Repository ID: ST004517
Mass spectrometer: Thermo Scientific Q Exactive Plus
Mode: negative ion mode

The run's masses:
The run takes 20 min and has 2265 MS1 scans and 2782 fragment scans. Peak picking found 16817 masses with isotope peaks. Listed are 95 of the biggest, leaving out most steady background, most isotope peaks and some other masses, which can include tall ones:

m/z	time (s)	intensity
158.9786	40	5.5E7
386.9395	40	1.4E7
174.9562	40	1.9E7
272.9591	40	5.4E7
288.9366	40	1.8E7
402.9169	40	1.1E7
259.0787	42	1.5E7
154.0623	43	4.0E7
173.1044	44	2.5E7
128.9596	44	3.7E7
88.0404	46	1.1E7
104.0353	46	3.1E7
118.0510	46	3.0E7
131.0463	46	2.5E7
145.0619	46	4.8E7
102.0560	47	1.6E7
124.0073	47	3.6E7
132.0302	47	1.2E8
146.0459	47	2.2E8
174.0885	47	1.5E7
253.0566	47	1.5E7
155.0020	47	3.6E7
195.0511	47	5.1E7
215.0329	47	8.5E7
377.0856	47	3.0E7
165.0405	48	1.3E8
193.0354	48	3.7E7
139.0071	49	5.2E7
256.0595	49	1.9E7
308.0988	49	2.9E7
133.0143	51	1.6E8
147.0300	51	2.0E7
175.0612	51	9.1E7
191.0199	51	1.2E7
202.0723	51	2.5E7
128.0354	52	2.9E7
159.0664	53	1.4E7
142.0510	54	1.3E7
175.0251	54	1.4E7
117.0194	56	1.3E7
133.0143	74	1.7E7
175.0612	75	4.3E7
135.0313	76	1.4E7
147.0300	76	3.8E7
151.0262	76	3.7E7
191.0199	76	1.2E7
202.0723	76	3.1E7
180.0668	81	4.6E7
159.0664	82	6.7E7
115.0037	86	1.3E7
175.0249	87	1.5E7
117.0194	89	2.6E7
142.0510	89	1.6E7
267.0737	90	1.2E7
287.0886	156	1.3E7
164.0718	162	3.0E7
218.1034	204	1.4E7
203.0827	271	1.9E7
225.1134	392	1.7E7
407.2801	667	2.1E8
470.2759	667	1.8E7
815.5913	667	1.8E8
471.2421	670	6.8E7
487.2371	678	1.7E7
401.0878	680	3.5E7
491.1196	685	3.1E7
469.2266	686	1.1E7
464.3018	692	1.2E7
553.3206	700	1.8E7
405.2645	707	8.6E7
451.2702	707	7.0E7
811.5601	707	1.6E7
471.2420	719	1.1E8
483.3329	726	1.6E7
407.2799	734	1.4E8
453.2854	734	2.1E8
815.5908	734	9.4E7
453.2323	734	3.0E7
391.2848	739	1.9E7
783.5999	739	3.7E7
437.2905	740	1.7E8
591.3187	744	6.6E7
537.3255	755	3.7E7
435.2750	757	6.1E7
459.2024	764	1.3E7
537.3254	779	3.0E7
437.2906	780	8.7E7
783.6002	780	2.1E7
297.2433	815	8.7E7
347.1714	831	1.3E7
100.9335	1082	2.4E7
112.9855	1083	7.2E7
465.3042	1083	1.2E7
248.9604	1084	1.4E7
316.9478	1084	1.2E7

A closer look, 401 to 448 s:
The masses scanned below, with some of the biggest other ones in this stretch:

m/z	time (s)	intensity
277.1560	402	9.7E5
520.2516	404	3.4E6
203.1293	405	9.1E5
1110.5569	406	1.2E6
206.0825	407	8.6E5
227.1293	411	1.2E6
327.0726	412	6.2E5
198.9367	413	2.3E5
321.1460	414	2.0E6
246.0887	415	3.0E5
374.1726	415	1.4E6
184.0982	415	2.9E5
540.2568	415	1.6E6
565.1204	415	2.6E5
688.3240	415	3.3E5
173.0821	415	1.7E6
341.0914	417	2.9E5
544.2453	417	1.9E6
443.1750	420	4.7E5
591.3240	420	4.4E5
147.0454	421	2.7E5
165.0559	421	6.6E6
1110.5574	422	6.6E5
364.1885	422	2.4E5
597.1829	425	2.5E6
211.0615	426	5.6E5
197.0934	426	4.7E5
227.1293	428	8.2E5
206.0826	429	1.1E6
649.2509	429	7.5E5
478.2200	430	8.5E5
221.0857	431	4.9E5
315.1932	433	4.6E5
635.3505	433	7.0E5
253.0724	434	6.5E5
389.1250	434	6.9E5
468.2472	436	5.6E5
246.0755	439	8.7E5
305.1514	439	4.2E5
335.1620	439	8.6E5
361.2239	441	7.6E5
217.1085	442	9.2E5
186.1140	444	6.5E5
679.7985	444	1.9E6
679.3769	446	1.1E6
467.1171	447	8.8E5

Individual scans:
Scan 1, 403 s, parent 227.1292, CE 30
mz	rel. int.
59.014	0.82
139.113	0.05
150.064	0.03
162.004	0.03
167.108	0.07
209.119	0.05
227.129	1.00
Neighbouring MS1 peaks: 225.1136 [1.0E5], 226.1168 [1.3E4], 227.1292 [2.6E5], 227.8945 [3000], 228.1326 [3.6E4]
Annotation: Likely formula C12H20O4 ([M-H]-, ion C12H19O4-).
Peak assignments:
- 59.014 C2H3O2-
- 139.113 C9H15O- (C3H4O3 lost)
- 167.108 C10H15O2- (C2H4O2 lost)
- 209.119 C12H17O3- (H2O lost)
- 227.129 C12H19O4- (precursor)
Possible structures for C12H20O4 [M-H]- (probability):
- Crocusatin H, CC1=C(C(O)CC(=O)O)C(C)(C)CC(O)C1, p=0.11
- 11-hydroxy-9,10-dihydrojasmonic acid, CC(O)CCCC1C(=O)CCC1CC(=O)O, p=0.09
- 12-hydroxy-9,10-dihydrojasmonic acid, O=C(O)CC1CCC(=O)C1CCCCCO, p=0.06
- not listed, p=0.74

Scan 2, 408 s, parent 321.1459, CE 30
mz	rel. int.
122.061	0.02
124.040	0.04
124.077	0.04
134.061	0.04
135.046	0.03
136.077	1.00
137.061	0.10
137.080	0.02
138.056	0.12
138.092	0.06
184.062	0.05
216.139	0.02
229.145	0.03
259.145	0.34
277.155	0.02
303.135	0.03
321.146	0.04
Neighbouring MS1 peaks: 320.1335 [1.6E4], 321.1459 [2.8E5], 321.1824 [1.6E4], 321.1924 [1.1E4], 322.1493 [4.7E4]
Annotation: Likely formula C16H22N2O5 ([M-H]-, ion C16H21N2O5-).
Peak assignments:
- 124.077 C7H10NO-
- 136.077 C8H10NO-
- 137.061 C8H9O2-
- 138.056 C7H8NO2-
- 138.092 C8H12NO-
- 184.062 C8H10NO4-
- 259.145 C15H19N2O2- (CH2O3 lost)
- 321.146 C16H21N2O5- (precursor)

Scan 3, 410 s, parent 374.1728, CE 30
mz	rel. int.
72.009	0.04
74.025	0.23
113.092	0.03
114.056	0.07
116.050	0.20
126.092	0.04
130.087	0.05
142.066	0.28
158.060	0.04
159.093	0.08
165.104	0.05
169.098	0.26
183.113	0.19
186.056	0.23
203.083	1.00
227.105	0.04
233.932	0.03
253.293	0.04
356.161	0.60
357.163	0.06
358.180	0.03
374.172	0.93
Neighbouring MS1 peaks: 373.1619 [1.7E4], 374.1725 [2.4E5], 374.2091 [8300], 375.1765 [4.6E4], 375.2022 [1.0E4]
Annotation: Likely formula C19H25N3O5 ([M-H]-, ion C19H24N3O5-). Class: Carboxylic acids and derivatives.
Peak assignments:
- 72.009 C2H2NO2-
- 74.025 C2H4NO2-
- 114.056 C5H8NO2-
- 116.050 C8H6N-
- 130.087 C6H12NO2-
- 142.066 C10H8N-
- 159.093 C10H11N2-
- 165.104 C9H13N2O-
- 169.098 C8H13N2O2-
- 183.113 C9H15N2O2-
- 186.056 C11H8NO2-
- 203.083 C11H11N2O2-
- 356.161 C19H22N3O4- (H2O lost)
- 374.172 C19H24N3O5- (precursor)

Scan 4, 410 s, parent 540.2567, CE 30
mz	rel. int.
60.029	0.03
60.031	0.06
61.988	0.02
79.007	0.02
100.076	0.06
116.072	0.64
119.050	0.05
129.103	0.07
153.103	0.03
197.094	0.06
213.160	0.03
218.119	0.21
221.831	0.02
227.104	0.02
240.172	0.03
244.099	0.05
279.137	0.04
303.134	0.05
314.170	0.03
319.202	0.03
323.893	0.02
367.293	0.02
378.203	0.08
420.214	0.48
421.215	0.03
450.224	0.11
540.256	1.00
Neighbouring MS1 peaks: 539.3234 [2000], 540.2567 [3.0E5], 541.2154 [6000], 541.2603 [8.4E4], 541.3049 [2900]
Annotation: Ranked ion formulas (unconfirmed): C25H38N3O10- 0.54. The first would be C25H39N3O10 as [M-H]-. Under C25H38N3O10-: assigned product ions: 450.224 C22H32N3O7-, 420.214 C21H30N3O6-, 378.203 C19H28N3O5-, 319.202 C18H27N2O3-, 303.134 C16H19N2O4-, 244.099 C14H14NO3-, 240.172 C12H22N3O2-, 218.119 C13H16NO2-, 213.160 C11H21N2O2-, 197.094 C9H13N2O3-, 153.103 C8H13N2O-, 129.103 C6H13N2O-, 119.050 C8H7O-, 116.072 C5H10NO2-, 100.076 C5H10NO-. Precursor loses C6H10O5 to 378.203.

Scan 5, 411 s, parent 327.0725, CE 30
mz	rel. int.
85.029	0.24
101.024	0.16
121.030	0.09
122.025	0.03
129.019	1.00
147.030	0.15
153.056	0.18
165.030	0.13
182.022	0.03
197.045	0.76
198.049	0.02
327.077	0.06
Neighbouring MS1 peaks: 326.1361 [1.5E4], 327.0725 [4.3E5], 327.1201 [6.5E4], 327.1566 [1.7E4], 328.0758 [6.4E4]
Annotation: Composition C14H15O9-; not identified further.
Peak assignments:
- 85.029 C4H5O2-
- 101.024 C4H5O3-
- 121.030 C7H5O2-
- 129.019 C5H5O4-
- 147.030 C5H7O5-
- 153.056 C8H9O3-
- 197.045 C9H9O5-

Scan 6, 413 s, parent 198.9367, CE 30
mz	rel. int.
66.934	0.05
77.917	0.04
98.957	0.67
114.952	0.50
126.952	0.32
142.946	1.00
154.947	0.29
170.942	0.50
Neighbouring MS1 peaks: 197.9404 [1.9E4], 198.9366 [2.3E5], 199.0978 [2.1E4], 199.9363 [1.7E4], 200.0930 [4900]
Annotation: Likely inorganic or metal-containing ion.

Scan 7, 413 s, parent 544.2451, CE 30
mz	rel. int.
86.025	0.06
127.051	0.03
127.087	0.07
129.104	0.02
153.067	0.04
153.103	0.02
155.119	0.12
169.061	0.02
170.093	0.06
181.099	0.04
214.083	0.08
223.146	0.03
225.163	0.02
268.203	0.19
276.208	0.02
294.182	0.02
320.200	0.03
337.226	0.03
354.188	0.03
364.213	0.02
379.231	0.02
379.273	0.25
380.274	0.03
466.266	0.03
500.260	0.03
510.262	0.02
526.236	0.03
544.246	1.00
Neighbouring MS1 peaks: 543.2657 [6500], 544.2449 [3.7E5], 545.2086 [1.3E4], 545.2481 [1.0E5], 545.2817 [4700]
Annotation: Likely formula C23H39N5O8S ([M-H]-, ion C23H38N5O8S-).
Peak assignments:
- 86.025 C3H4NO2-
- 127.051 C5H7N2O2-
- 127.087 C6H11N2O-
- 129.104 C6H13N2O-
- 153.067 C7H9N2O2-
- 153.103 C8H13N2O-
- 155.119 C8H15N2O-
- 169.061 C7H9N2O3-
- 170.093 C7H12N3O2-
- 181.099 C9H13N2O2-
- 214.083 C8H12N3O4-
- 223.146 C12H19N2O2-
- 268.203 C14H26N3O2-
- 276.208 C16H26N3O-
- 294.182 C15H24N3O3-
- 354.188 C13H28N3O8-
- 364.213 C20H30NO5-
- 466.266 C22H36N5O6- (CH2O2S lost)
- 526.236 C23H36N5O7S- (H2O lost)
- 544.246 C23H38N5O8S- (precursor)

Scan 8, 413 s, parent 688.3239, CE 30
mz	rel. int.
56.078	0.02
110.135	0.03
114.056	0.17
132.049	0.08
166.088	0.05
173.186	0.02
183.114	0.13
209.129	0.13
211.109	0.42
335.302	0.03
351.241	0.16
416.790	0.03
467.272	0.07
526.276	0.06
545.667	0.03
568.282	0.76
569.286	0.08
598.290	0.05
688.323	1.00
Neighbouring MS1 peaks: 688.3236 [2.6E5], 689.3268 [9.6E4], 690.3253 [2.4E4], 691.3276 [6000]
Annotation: No confident match or formula.

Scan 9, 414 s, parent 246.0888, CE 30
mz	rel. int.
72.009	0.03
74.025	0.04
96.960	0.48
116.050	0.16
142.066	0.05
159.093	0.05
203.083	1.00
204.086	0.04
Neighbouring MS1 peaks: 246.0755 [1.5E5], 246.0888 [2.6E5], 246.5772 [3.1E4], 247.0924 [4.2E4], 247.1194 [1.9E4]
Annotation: [M-H]- of C12H13N3O3; best candidate, uncertain: 2-(carbamoylamino)-3-(1H-indol-3-yl)propanoic acid, NC(=O)NC(Cc1c[nH]c2ccccc12)C(=O)O. Class: Carboxylic acids and derivatives.
Peak assignments:
- 116.050 C8H6N-
- 142.066 C10H8N-
- 159.093 C10H11N2- (C2HNO3 lost)
- 203.083 C11H11N2O2- (HNCO lost)
Possible structures for C12H13N3O3 [M-H]- (probability):
- 2-(carbamoylamino)-3-(1H-indol-3-yl)propanoic acid, NC(=O)NC(Cc1c[nH]c2ccccc12)C(=O)O, p=0.69
- not listed, p=0.31

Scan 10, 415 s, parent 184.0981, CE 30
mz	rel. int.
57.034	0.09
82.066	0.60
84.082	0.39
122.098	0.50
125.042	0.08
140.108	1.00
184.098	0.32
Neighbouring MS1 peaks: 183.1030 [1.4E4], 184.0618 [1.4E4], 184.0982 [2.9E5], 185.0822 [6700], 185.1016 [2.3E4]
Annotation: Likely formula C9H15NO3 ([M-H]-, ion C9H14NO3-).
Peak assignments:
- 57.034 C3H5O-
- 82.066 C5H8N-
- 84.082 C5H10N-
- 122.098 C8H12N- (CH2O3 lost)
- 140.108 C8H14NO- (CO2 lost)
- 184.098 C9H14NO3- (precursor)
Possible structures for C9H15NO3 [M-H]- (probability):
- 6-methyl-3-(2-methylpropyl)morpholine-2,5-dione, CC(C)CC1NC(=O)C(C)OC1=O, p=0.19
- 4-methyl-2-(prop-2-enoylamino)pentanoic acid, C=CC(=O)NC(CC(C)C)C(=O)O, p=0.17
- CC(C)CC1=NOC(C)(C(=O)O)C1, p=0.08
- 5-acetyl-4-butyl-1,3-oxazolidin-2-one, CCCCC1NC(=O)OC1C(C)=O, p=0.04
- 3-butyl-5-methyl-4H-1,2-oxazole-5-carboxylic acid, CCCCC1=NOC(C)(C(=O)O)C1, p=0.04
- not listed, p=0.48

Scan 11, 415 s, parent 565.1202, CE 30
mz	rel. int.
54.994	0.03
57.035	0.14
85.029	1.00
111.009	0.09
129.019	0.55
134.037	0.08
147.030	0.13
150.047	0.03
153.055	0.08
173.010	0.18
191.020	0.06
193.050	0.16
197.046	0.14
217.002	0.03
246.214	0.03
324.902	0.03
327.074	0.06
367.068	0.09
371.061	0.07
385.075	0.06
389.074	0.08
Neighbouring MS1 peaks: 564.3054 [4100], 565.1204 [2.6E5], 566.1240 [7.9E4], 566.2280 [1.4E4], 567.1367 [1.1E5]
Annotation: Likely formula C25H26O15 ([M-H]-, ion C25H25O15-). Class: Organooxygen compounds.
Peak assignments:
- 57.035 C3H5O-
- 85.029 C4H5O2-
- 111.009 C5H3O3-
- 129.019 C5H5O4-
- 147.030 C5H7O5-
- 153.055 C8H9O3-
- 173.010 C6H5O6-
- 191.020 C6H7O7-
- 193.050 C10H9O4-
- 197.046 C9H9O5-
- 367.068 C16H15O10-
- 371.061 C15H15O11-
Possible structures for C25H26O15 [M-H]- (probability):
- COc1cc(C=CC(=O)OC(C(=O)O)C(O)C(O)C(OC(=O)c2cc(OC)c(O)c(OC)c2)C(=O)O)ccc1O (in silico), p=0.09
- COc1cc(C=CC(=O)OC(C(O)C(=O)O)C(O)C(OC(=O)c2cc(OC)c(O)c(OC)c2)C(=O)O)ccc1O (in silico), p=0.04
- COc1cc(C=CC(=O)OC(C(OC(=O)c2cc(OC)c(O)c(OC)c2)C(=O)O)C(O)C(O)C(=O)O)ccc1O (in silico), p=0.03
- not listed, p=0.84

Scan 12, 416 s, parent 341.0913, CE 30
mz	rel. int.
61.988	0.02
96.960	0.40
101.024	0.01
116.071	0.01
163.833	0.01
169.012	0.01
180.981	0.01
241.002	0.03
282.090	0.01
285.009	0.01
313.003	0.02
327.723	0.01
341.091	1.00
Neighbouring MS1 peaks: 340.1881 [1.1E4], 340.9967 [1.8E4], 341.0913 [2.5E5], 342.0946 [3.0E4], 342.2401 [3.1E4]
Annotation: Likely formula C12H22O9S ([M-H]-, ion C12H21O9S-).
Peak assignments:
- 96.960 HO4S-
- 241.002 C6H9O8S-
- 341.091 C12H21O9S- (precursor)

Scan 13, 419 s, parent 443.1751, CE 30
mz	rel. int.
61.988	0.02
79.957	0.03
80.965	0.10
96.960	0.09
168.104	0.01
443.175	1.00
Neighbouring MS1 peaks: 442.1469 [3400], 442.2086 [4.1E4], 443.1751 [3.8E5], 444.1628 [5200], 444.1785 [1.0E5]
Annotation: Composition C21H31O8S-; not identified further. Class: Steroids and steroid derivatives.
Peak assignments:
- 80.965 HO3S-
- 96.960 HO4S-
- 443.175 C21H31O8S- (precursor)

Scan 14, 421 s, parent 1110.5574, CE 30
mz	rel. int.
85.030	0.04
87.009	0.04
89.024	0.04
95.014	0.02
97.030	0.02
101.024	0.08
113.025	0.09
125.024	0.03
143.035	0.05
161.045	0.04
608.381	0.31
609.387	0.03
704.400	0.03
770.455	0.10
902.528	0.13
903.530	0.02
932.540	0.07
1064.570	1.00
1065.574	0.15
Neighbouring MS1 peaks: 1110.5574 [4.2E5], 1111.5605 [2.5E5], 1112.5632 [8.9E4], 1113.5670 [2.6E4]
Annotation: No confident match or formula.

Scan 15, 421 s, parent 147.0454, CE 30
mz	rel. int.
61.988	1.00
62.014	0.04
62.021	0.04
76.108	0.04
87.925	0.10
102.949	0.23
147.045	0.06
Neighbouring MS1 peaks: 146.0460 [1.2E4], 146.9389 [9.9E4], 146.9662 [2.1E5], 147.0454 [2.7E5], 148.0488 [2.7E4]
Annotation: Tentative composition C9H7O2-. Some main peaks are unassigned, so the spectrum may be mixed. The spectrum may be mixed.

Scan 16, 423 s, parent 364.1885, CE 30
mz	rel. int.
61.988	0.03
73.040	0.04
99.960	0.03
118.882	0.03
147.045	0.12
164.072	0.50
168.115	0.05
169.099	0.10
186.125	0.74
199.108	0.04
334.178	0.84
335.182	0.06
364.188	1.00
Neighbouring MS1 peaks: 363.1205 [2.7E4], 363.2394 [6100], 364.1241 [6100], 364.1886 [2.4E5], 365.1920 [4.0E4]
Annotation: [M-H]- of C18H27N3O5; a weak lead is Leu-Ser-Phe, CC(C)CC(N)C(=O)NC(CO)C(=O)NC(Cc1ccccc1)C(=O)O or something close to it. Class: Polypeptides.
Peak assignments:
- 73.040 C2H5N2O-
- 147.045 C9H7O2-
- 164.072 C9H10NO2-
- 168.115 C8H14N3O-
- 169.099 C8H13N2O2-
- 186.125 C8H16N3O2-
- 199.108 C9H15N2O3-
- 334.178 C17H24N3O4- (CH2O lost)
- 364.188 C18H26N3O5- (precursor)
Possible structures for C18H27N3O5 [M-H]- (probability):
- Leu-Ser-Phe, CC(C)CC(N)C(=O)NC(CO)C(=O)NC(Cc1ccccc1)C(=O)O, p=0.19
- Ile-Ser-Phe, CCC(C)C(N)C(=O)NC(CO)C(=O)NC(Cc1ccccc1)C(=O)O, p=0.10
- not listed, p=0.71

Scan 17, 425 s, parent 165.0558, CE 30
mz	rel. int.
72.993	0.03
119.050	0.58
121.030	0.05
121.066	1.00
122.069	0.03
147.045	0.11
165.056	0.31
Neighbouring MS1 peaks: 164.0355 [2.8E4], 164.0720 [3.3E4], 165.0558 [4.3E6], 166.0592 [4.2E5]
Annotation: Composition C9H9O3-; not identified further.
Peak assignments:
- 119.050 C8H7O- (CH2O2 lost)
- 121.030 C7H5O2- (C2H4O lost)
- 121.066 C8H9O- (CO2 lost)
- 147.045 C9H7O2- (H2O lost)
- 165.056 C9H9O3- (precursor)

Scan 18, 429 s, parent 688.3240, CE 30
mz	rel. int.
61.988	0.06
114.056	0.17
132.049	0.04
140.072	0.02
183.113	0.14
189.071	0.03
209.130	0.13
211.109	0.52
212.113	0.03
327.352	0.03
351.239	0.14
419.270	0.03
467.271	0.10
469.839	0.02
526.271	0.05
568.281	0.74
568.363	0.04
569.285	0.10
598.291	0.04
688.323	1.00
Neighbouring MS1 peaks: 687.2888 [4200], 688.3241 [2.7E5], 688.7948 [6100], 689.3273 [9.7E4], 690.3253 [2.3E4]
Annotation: Ranked ion formulas (unconfirmed): C38H46N3O9- 0.38.

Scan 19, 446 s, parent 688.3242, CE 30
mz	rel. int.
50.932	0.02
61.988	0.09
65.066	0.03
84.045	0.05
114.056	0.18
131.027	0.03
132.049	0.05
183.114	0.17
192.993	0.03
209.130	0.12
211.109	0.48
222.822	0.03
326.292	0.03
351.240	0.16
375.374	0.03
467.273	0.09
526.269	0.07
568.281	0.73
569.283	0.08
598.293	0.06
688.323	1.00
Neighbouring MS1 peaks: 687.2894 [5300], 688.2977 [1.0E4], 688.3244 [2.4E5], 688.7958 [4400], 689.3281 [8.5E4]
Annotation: Unknown.

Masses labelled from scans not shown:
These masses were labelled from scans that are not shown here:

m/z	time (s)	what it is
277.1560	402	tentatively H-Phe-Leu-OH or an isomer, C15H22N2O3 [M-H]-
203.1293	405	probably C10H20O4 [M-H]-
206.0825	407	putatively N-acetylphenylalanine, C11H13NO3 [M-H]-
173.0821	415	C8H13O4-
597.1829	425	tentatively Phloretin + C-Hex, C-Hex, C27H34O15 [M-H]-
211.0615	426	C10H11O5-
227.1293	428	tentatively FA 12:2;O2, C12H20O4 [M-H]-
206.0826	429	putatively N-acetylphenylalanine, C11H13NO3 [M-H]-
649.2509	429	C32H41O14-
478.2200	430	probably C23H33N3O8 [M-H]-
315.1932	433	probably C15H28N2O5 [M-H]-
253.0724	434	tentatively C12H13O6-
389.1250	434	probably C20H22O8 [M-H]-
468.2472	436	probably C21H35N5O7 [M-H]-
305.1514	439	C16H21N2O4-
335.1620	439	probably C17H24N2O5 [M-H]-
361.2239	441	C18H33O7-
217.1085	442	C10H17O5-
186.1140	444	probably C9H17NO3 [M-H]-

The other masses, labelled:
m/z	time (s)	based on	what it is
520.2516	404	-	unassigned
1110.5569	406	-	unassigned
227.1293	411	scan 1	probably C12H20O4 [M-H]-
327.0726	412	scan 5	C14H15O9-
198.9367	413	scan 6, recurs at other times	probably an inorganic or metal-containing ion (perhaps background, or a peak's tail)
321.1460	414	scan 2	probably C16H22N2O5 [M-H]-
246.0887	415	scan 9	tentatively 2-(carbamoylamino)-3-(1H-indol-3-yl)propanoic acid, C12H13N3O3 [M-H]-
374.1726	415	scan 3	probably C19H25N3O5 [M-H]-
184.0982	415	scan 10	probably C9H15NO3 [M-H]-
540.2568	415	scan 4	unassigned
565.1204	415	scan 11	probably C25H26O15 [M-H]-
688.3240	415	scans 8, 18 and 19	unassigned
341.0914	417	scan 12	probably C12H22O9S [M-H]-
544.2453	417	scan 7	probably C23H39N5O8S [M-H]-
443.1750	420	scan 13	C21H31O8S-
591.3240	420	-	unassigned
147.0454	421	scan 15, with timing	C9H7O2-, probably an in-source fragment of the molecule that gives 364.1885 (tentatively Leu-Ser-Phe or an isomer)
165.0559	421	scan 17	C9H9O3-
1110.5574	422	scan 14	unassigned
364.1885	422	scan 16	tentatively Leu-Ser-Phe or an isomer, C18H27N3O5 [M-H]-
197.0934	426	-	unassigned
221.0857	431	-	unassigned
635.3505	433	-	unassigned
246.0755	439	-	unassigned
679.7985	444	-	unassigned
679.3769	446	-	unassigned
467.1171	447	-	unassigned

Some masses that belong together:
- At 422 s, 2 masses probably come from one molecule, tentatively Leu-Ser-Phe or an isomer (C18H27N3O5): 364.1885 [M-H]- and 147.0454 fragment.